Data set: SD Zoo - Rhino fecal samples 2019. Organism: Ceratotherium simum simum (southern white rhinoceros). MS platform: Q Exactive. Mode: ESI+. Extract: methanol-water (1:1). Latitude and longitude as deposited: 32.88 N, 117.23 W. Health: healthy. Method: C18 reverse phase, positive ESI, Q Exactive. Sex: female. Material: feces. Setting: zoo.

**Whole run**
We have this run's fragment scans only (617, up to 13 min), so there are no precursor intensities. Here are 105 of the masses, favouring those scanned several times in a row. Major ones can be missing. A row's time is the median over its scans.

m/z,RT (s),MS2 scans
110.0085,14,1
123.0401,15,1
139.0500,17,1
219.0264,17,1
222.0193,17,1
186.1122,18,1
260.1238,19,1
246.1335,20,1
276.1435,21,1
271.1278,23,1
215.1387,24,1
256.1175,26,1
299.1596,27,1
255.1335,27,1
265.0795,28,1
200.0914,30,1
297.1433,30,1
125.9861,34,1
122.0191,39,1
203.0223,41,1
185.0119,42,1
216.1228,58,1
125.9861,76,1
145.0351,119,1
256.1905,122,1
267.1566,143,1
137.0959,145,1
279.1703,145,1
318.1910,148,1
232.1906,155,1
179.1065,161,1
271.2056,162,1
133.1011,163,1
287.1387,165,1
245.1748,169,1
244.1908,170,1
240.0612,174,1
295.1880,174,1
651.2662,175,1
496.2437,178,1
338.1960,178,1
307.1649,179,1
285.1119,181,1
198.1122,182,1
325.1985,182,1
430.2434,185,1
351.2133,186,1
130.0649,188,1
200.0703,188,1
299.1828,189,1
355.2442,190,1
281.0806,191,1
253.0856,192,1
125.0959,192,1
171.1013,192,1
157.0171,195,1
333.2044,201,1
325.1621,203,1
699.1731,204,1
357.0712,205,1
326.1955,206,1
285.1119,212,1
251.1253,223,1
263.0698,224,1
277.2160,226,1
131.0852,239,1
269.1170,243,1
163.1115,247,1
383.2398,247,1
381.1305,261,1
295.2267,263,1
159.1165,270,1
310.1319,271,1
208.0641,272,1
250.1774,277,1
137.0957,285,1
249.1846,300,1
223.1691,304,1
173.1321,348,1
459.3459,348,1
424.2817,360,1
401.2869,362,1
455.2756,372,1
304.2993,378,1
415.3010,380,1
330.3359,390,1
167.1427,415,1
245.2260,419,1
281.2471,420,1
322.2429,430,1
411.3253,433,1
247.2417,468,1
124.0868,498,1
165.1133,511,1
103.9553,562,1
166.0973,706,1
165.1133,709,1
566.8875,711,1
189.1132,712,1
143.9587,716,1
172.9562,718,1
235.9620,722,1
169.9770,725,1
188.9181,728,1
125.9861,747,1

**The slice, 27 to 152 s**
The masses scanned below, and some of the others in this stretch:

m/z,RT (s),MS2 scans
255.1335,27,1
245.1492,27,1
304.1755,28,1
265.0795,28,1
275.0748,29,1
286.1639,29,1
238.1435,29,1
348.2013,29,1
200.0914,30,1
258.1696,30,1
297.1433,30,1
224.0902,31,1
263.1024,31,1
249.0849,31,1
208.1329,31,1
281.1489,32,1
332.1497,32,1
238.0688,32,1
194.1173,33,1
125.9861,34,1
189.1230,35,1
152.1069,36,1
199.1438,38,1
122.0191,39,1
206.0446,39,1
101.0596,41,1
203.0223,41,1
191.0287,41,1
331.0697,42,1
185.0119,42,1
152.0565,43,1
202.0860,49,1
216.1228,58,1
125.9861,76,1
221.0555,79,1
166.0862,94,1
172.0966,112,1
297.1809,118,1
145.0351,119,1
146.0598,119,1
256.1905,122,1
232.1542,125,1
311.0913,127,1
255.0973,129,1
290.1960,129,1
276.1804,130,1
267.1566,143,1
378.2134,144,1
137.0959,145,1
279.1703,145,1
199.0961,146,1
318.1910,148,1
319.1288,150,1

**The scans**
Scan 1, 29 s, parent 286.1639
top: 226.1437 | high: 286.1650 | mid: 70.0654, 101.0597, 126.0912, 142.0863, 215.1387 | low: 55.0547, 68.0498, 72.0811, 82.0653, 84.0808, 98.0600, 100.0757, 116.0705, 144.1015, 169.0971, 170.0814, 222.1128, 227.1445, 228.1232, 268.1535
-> Losses from the precursor: C2H4O2 to 226.1437. Formula candidates: C14H24NO5+, score 0.88. The first would be C14H23NO5 as [M+H]+. If C14H24NO5+: assigned product ions: 268.1535 C14H22NO4+, 228.1232 C11H18NO4+, 226.1437 C12H20NO3+, 222.1128 C12H16NO3+, 170.0814 C8H12NO3+, 144.1015 C7H14NO2+, 142.0863 C7H12NO2+, 126.0912 C7H12NO+, 116.0705 C5H10NO2+, 101.0597 C5H9O2+, 100.0757 C5H10NO+, 84.0808 C5H10N+, 72.0811 C4H10N+, 70.0654 C4H8N+, 55.0547 C4H7+. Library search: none.

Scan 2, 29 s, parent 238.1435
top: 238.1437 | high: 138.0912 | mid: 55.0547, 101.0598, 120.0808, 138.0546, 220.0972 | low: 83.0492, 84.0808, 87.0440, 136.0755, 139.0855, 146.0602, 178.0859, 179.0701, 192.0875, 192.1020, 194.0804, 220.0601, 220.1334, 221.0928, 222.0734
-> Ion formula C13H20NO3+; adduct and structure open.
Ranked candidates for C13H19NO3 [M+H]+: 38% 7-Angelylretronecine, CC=C(C)C(=O)OC1CCN2CC=C(CO)C12 | 7% CC=C(C)C(=O)OCC1=CCN2CCC(O)C12 | 6% CC=C(C)C(=O)OCC1=CCN2CC(O)CC12 | 5% CC=C(C)C(=O)OC1CC2C(CO)=CCN2C1 | 44% none of these
Assigned peaks: 238.1437 = C13H20NO3+ (precursor) | 220.1334 = C13H18NO2+ loss of H2O | 194.0804 = C10H12NO3+ loss of C3H8 | 192.1020 = C11H14NO2+ loss of C2H6O | 179.0701 = C10H11O3+ loss of C3H9N | 178.0859 = C10H12NO2+ loss of C3H8O | 138.0912 = C8H12NO+ | 138.0546 = C7H8NO2+ | 136.0755 = C8H10NO+ | 120.0808 = C8H10N+ | 101.0598 = C5H9O2+ | 87.0440 = C4H7O2+ | 84.0808 = C5H10N+ | 83.0492 = C5H7O+ | 55.0547 = C4H7+

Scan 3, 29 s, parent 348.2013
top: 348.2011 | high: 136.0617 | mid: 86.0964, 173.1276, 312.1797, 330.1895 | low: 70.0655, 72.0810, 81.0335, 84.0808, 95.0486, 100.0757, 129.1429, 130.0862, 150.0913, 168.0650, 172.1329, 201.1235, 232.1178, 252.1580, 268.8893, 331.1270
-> Losses from the precursor: 2 H2O to 312.1797. Fragments with one fitting formula: 172.1329 C9H18NO2+, 136.0617 C5H6N5+, 130.0862 C6H12NO2+, 100.0757 C5H10NO+, 95.0486 C6H7O+, 86.0964 C5H12N+, 84.0808 C5H10N+, 81.0335 C5H5O+, 72.0810 C4H10N+, 70.0655 C4H8N+. Commonly read as 136.0617 (protonated adenine), 86.0964 (leucine or isoleucine immonium), 84.0808 (lysine or pipecolate immonium), though other structures fit. No confident formula. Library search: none.

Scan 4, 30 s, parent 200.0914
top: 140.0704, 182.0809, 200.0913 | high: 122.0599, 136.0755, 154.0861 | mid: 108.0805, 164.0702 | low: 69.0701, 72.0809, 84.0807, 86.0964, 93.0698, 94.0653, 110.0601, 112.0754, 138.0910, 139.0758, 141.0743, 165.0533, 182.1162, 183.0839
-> Ion formula C9H14NO4+; adduct and structure open.
Assigned peaks: 200.0913 = C9H14NO4+ (precursor) | 182.0809 = C9H12NO3+ loss of H2O | 164.0702 = C9H10NO2+ loss of 2 H2O | 154.0861 = C8H12NO2+ loss of CH2O2 | 140.0704 = C7H10NO2+ loss of C2H4O2 | 139.0758 = C8H11O2+ loss of CH3NO2 | 138.0910 = C8H12NO+ loss of CH2O3 | 136.0755 = C8H10NO+ loss of CH2O2 + H2O | 122.0599 = C7H8NO+ loss of C2H6O3 | 112.0754 = C6H10NO+ loss of C3H4O3 | 110.0601 = C6H8NO+ loss of C3H6O3 | 108.0805 = C7H10N+ loss of C2H4O4 | 94.0653 = C6H8N+ | 86.0964 = C5H12N+

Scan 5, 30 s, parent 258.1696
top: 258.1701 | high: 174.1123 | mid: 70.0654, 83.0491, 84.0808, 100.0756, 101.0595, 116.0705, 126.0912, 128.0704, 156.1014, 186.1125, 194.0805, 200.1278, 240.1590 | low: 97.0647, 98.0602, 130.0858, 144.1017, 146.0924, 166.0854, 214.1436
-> Ion formula C13H24NO4+; adduct and structure open.
Assigned peaks: 258.1701 = C13H24NO4+ (precursor) | 240.1590 = C13H22NO3+ loss of H2O | 214.1436 = C11H20NO3+ loss of C2H4O | 200.1278 = C10H18NO3+ loss of C3H6O | 186.1125 = C9H16NO3+ loss of C4H8O | 174.1123 = C8H16NO3+ loss of C5H8O | 156.1014 = C8H14NO2+ | 144.1017 = C7H14NO2+ | 130.0858 = C6H12NO2+ | 128.0704 = C6H10NO2+ | 126.0912 = C7H12NO+ | 116.0705 = C5H10NO2+ | 101.0595 = C5H9O2+ | 100.0756 = C5H10NO+ | 98.0602 = C5H8NO+ | 97.0647 = C6H9O+ | 84.0808 = C5H10N+ | 83.0491 = C5H7O+ | 70.0654 = C4H8N+

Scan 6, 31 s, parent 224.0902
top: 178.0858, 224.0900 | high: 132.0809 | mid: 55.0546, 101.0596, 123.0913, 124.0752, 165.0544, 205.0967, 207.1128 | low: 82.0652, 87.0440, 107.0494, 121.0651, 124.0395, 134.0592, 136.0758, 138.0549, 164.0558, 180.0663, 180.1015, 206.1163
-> Losses from the precursor: CH2O2 to 178.0858. Fragments with one fitting formula: 138.0549 C7H8NO2+, 136.0758 C8H10NO+, 132.0809 C9H10N+, 124.0752 C7H10NO+, 124.0395 C6H6NO2+, 121.0651 C8H9O+, 107.0494 C7H7O+, 101.0596 C5H9O2+, 87.0440 C4H7O2+, 82.0652 C5H8N+, 55.0546 C4H7+. No confident formula. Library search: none.

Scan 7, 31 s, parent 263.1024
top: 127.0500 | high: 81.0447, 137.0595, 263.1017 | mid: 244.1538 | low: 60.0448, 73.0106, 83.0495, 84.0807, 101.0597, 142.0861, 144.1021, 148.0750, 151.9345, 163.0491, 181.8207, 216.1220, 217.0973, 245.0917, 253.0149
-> Ion C13H15N2O4+, likely [M+H]+ of C13H14N2O4; structure open.
Assigned peaks: 263.1017 = C13H15N2O4+ (precursor) | 245.0917 = C13H13N2O3+ loss of H2O | 217.0973 = C12H13N2O2+ loss of CH2O2 | 163.0491 = C8H7N2O2+ | 148.0750 = C9H10NO+ | 142.0861 = C7H12NO2+ | 137.0595 = C8H9O2+ | 127.0500 = C5H7N2O2+ | 101.0597 = C5H9O2+ | 84.0807 = C5H10N+ | 81.0447 = C4H5N2+ | 60.0448 = C2H6NO+

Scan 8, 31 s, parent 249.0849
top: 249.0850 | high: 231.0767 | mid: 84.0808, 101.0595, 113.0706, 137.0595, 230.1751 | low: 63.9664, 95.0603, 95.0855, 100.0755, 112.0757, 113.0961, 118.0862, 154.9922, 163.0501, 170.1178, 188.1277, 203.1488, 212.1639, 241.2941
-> Ion C10H14N2NaO4+, likely [M+Na]+ of C10H14N2O4; structure open. Another ion of the same compound would help confirm this.
Assigned peaks: 249.0850 = C10H14N2NaO4+ (precursor) | 163.0501 = C8H7N2O2+ | 137.0595 = C8H9O2+ | 118.0862 = C5H12NO2+ | 113.0961 = C7H13O+ | 113.0706 = C5H9N2O+ | 112.0757 = C6H10NO+ | 101.0595 = C5H9O2+ | 100.0755 = C5H10NO+ | 95.0855 = C7H11+ | 95.0603 = C5H7N2+ | 84.0808 = C5H10N+

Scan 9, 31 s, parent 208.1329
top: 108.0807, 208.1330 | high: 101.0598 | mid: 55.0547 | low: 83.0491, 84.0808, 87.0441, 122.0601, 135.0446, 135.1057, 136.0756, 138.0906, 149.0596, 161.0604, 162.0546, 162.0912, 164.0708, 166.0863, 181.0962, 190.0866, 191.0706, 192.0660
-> Ion formula C12H18NO2+; adduct and structure open.
Assigned peaks: 208.1330 = C12H18NO2+ (precursor) | 166.0863 = C9H12NO2+ loss of C3H6 | 164.0708 = C9H10NO2+ loss of C3H8 | 162.0912 = C10H12NO+ loss of C2H6O | 149.0596 = C9H9O2+ loss of C3H9N | 138.0906 = C8H12NO+ loss of C4H6O | 136.0756 = C8H10NO+ loss of C4H8O | 122.0601 = C7H8NO+ loss of C5H10O | 108.0807 = C7H10N+ | 101.0598 = C5H9O2+ | 87.0441 = C4H7O2+ | 84.0808 = C5H10N+ | 83.0491 = C5H7O+ | 55.0547 = C4H7+

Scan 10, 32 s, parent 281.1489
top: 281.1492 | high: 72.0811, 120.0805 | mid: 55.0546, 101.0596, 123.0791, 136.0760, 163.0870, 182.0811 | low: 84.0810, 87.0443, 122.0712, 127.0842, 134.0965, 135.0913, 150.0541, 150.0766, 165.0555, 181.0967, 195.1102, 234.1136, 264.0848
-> Tentatively Val-Tyr, CC(C)C(N)C(=O)NC(Cc1ccc(O)cc1)C(=O)O or a related isomer (C14H20N2O4, [M+H]+). Class: Carboxylic acids and derivatives.
Assigned peaks: 281.1492 = C14H21N2O4+ (precursor) | 182.0811 = C9H12NO3+ loss of C5H9NO | 181.0967 = C9H13N2O2+ | 163.0870 = C9H11N2O+ | 150.0766 = C5H12NO4+ | 150.0541 = C8H8NO2+ | 136.0760 = C8H10NO+ | 135.0913 = C8H11N2+ | 134.0965 = C9H12N+ | 120.0805 = C8H10N+ | 101.0596 = C5H9O2+ | 87.0443 = C4H7O2+ | 84.0810 = C5H10N+ | 72.0811 = C4H10N+ | 55.0546 = C4H7+

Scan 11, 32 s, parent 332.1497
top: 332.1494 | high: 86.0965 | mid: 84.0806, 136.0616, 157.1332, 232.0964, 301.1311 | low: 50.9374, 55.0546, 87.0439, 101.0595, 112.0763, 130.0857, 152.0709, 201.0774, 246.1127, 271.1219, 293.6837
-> Ion formula probably C18H22NO5+. This scan alone may not settle the call.
Assigned peaks: 332.1494 = C18H22NO5+ (precursor) | 301.1311 = C17H19NO4+• | 246.1127 = C14H16NO3+ loss of C4H6O2 | 232.0964 = C13H14NO3+ | 201.0774 = C12H11NO2+• | 152.0709 = C8H10NO2+ | 130.0857 = C6H12NO2+ | 112.0763 = C6H10NO+ | 101.0595 = C5H9O2+ | 87.0439 = C4H7O2+ | 86.0965 = C5H12N+ | 84.0806 = C5H10N+ | 55.0546 = C4H7+

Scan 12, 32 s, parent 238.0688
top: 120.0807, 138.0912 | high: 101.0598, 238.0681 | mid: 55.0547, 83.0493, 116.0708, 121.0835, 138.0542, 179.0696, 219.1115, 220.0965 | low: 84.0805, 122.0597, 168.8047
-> Fragments with one fitting formula: 138.0912 C8H12NO+, 122.0597 C7H8NO+, 116.0708 C5H10NO2+, 101.0598 C5H9O2+, 84.0805 C5H10N+, 83.0493 C5H7O+. No confident formula. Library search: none.

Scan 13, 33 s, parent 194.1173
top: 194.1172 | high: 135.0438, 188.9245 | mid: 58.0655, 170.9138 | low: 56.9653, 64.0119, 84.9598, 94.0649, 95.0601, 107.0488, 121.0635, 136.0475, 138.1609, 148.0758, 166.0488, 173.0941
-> [M]+ of C11H16NO2; best candidate, uncertain: (4-carboxyphenyl)methyl-trimethylazanium, C[N+](C)(C)Cc1ccc(C(=O)O)cc1.
Ranked candidates for C11H16NO2 [M]+: 66% (4-carboxyphenyl)methyl-trimethylazanium, C[N+](C)(C)Cc1ccc(C(=O)O)cc1 | 3% (3-carboxyphenyl)methyl-trimethylazanium, C[N+](C)(C)Cc1cccc(C(=O)O)c1 | 31% none of these
Assigned peaks: 194.1172 = C11H16NO2+ (precursor) | 148.0758 = C9H10NO+ loss of C2H6O | 135.0438 = C8H7O2+ loss of C3H9N | 107.0488 = C7H7O+ loss of C4H9NO | 94.0649 = C6H8N+ | 58.0655 = C3H8N+

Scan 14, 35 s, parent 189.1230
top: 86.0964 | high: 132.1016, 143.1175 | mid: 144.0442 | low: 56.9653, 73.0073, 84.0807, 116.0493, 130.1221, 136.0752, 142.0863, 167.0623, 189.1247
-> Ion C8H17N2O3+, likely [M+H]+ of C8H16N2O3; structure open.
Ranked candidates for C8H16N2O3 [M+H]+: 15% Gly-Ile, CCC(C)C(NC(=O)CN)C(=O)O | 12% Gly-Leu, CC(C)CC(NC(=O)CN)C(=O)O | 73% none of these
Assigned peaks: 189.1247 = C8H17N2O3+ (precursor) | 143.1175 = C7H15N2O+ loss of CH2O2 | 142.0863 = C7H12NO2+ loss of CH5NO | 136.0752 = C8H10NO+ loss of 2 H2O + NH3 | 132.1016 = C6H14NO2+ loss of C2H3NO | 130.1221 = C7H16NO+ loss of CHNO2 | 86.0964 = C5H12N+ | 84.0807 = C5H10N+

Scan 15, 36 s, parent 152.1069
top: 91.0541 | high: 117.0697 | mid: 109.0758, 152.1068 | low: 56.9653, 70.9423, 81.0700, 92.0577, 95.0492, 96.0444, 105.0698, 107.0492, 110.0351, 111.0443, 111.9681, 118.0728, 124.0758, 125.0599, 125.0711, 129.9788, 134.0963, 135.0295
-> Ion formula C9H14NO+; adduct and structure open.
Assigned peaks: 152.1068 = C9H14NO+ (precursor) | 124.0758 = C7H10NO+ loss of C2H4 | 117.0697 = C9H9+ loss of H2O + NH3 | 105.0698 = C8H9+ loss of CH5NO | 91.0541 = C7H7+ loss of C2H7NO

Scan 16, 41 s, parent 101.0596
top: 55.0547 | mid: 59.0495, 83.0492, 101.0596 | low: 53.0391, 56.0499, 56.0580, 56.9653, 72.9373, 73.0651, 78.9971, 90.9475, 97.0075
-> Ion formula C5H9O2+; adduct and structure open.
Assigned peaks: 101.0596 = C5H9O2+ (precursor) | 83.0492 = C5H7O+ loss of H2O | 59.0495 = C3H7O+ loss of C2H2O | 55.0547 = C4H7+ loss of CH2O2

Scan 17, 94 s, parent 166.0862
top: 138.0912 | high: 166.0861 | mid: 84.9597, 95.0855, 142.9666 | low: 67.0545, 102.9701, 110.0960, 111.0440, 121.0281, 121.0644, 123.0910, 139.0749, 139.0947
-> Ion formula C9H12NO2+; adduct and structure open.
Assigned peaks: 166.0861 = C9H12NO2+ (precursor) | 139.0749 = C8H11O2+ loss of HCN | 138.0912 = C8H12NO+ loss of CO | 121.0281 = C7H5O2+ loss of C2H7N | 110.0960 = C7H12N+ loss of C2O2 | 95.0855 = C7H11+ loss of C2HNO2

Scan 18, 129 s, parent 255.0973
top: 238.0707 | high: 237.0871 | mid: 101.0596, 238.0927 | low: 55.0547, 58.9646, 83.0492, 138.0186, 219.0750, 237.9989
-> Ion formula C11H15N2O5+; adduct and structure open.
Assigned peaks: 238.0707 = C11H12NO5+ loss of NH3 | 237.0871 = C11H13N2O4+ loss of H2O | 138.0186 = C6H4NO3+ | 101.0596 = C5H9O2+ | 83.0492 = C5H7O+ | 55.0547 = C4H7+

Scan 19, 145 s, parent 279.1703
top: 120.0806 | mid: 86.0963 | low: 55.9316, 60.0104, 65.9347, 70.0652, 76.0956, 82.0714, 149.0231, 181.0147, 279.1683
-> Ion C15H23N2O3+, likely [M+H]+ of C15H22N2O3; structure open.
Assigned peaks: 279.1683 = C15H23N2O3+ (precursor) | 149.0231 = C8H5O3+ | 120.0806 = C8H10N+ | 86.0963 = C5H12N+ | 70.0652 = C4H8N+

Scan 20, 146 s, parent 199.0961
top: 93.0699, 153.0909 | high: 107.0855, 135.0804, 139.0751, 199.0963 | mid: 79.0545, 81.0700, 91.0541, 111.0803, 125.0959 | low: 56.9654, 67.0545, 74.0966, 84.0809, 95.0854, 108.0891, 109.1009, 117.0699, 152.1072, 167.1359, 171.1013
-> Ion C10H15O4+, likely [M+H]+ of C10H14O4; structure open.
Assigned peaks: 199.0963 = C10H15O4+ (precursor) | 171.1013 = C9H15O3+ loss of CO | 153.0909 = C9H13O2+ loss of CH2O2 | 139.0751 = C8H11O2+ loss of C2H4O2 | 135.0804 = C9H11O+ loss of CH2O2 + H2O | 125.0959 = C8H13O+ loss of C2H2O3 | 117.0699 = C9H9+ | 111.0803 = C7H11O+ loss of C3H4O3 | 109.1009 = C8H13+ loss of C2H2O4 | 107.0855 = C8H11+ loss of C2H4O4 | 95.0854 = C7H11+ | 93.0699 = C7H9+ | 91.0541 = C7H7+ | 81.0700 = C6H9+ | 79.0545 = C6H7+ | 67.0545 = C5H7+

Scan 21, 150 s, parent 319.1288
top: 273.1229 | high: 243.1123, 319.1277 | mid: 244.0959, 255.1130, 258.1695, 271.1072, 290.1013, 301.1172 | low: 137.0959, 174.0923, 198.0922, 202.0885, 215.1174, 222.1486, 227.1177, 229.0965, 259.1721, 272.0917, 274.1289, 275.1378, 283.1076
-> Ion C16H19N2O5+, likely [M+H]+ of C16H18N2O5; structure open.
Ranked candidates for C16H18N2O5 [M+H]+: 24% COc1ccc2[nH]c3c(c2c1)CCNC3(CCC(=O)O)C(=O)O | 76% none of these
Assigned peaks: 319.1277 = C16H19N2O5+ (precursor) | 301.1172 = C16H17N2O4+ loss of H2O | 290.1013 = C15H16NO5+ loss of CH3N | 283.1076 = C16H15N2O3+ loss of 2 H2O | 275.1378 = C15H19N2O3+ loss of CO2 | 273.1229 = C15H17N2O3+ loss of CH2O2 | 272.0917 = C15H14NO4+ loss of CH5NO | 271.1072 = C15H15N2O3+ loss of CH4O2 | 255.1130 = C15H15N2O2+ loss of CH2O2 + H2O | 244.0959 = C14H14NO3+ loss of C2H5NO2 | 243.1123 = C14H15N2O2+ loss of C2H4O3 | 229.0965 = C13H13N2O2+ loss of C3H6O3 | 227.1177 = C14H15N2O+ loss of C2H4O4 | 215.1174 = C13H15N2O+ | 137.0959 = C9H13O+

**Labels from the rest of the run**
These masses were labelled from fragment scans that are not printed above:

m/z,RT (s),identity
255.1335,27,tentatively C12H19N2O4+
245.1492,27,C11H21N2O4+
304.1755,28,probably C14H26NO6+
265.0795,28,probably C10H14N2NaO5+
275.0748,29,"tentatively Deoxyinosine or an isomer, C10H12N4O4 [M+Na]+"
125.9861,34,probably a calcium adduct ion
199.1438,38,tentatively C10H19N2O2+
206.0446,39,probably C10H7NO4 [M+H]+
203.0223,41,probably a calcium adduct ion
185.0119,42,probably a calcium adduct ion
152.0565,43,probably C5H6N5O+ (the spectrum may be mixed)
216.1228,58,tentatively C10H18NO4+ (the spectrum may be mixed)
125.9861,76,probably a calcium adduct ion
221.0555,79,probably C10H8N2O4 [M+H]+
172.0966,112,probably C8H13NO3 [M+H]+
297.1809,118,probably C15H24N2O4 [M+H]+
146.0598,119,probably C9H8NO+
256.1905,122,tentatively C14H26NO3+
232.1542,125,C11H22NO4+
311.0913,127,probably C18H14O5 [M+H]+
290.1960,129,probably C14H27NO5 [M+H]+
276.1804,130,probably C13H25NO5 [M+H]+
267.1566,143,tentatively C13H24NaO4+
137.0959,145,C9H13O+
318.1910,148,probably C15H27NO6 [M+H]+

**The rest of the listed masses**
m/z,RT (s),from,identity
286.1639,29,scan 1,unknown
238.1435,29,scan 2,C13H20NO3+
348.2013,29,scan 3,unknown
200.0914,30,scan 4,C9H14NO4+
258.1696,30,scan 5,C13H24NO4+
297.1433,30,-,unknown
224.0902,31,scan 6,unknown
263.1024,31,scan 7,probably C13H14N2O4 [M+H]+
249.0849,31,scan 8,probably C10H14N2O4 [M+Na]+
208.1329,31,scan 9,C12H18NO2+
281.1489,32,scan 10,"tentatively Val-Tyr or an isomer, C14H20N2O4 [M+H]+"
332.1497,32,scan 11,tentatively C18H22NO5+
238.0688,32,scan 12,unknown
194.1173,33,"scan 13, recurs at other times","tentatively (4-carboxyphenyl)methyl-trimethylazanium, C11H16NO2 [M]+, usually a lab contaminant (perhaps background, or a peak's tail)"
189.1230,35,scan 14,probably C8H16N2O3 [M+H]+
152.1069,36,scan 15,C9H14NO+
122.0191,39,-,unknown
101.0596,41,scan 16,C5H9O2+
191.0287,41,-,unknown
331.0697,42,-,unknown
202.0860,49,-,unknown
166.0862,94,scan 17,C9H12NO2+
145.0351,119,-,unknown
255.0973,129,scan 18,C11H15N2O5+
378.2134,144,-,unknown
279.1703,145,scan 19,probably C15H22N2O3 [M+H]+
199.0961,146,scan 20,probably C10H14O4 [M+H]+
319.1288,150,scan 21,probably C16H18N2O5 [M+H]+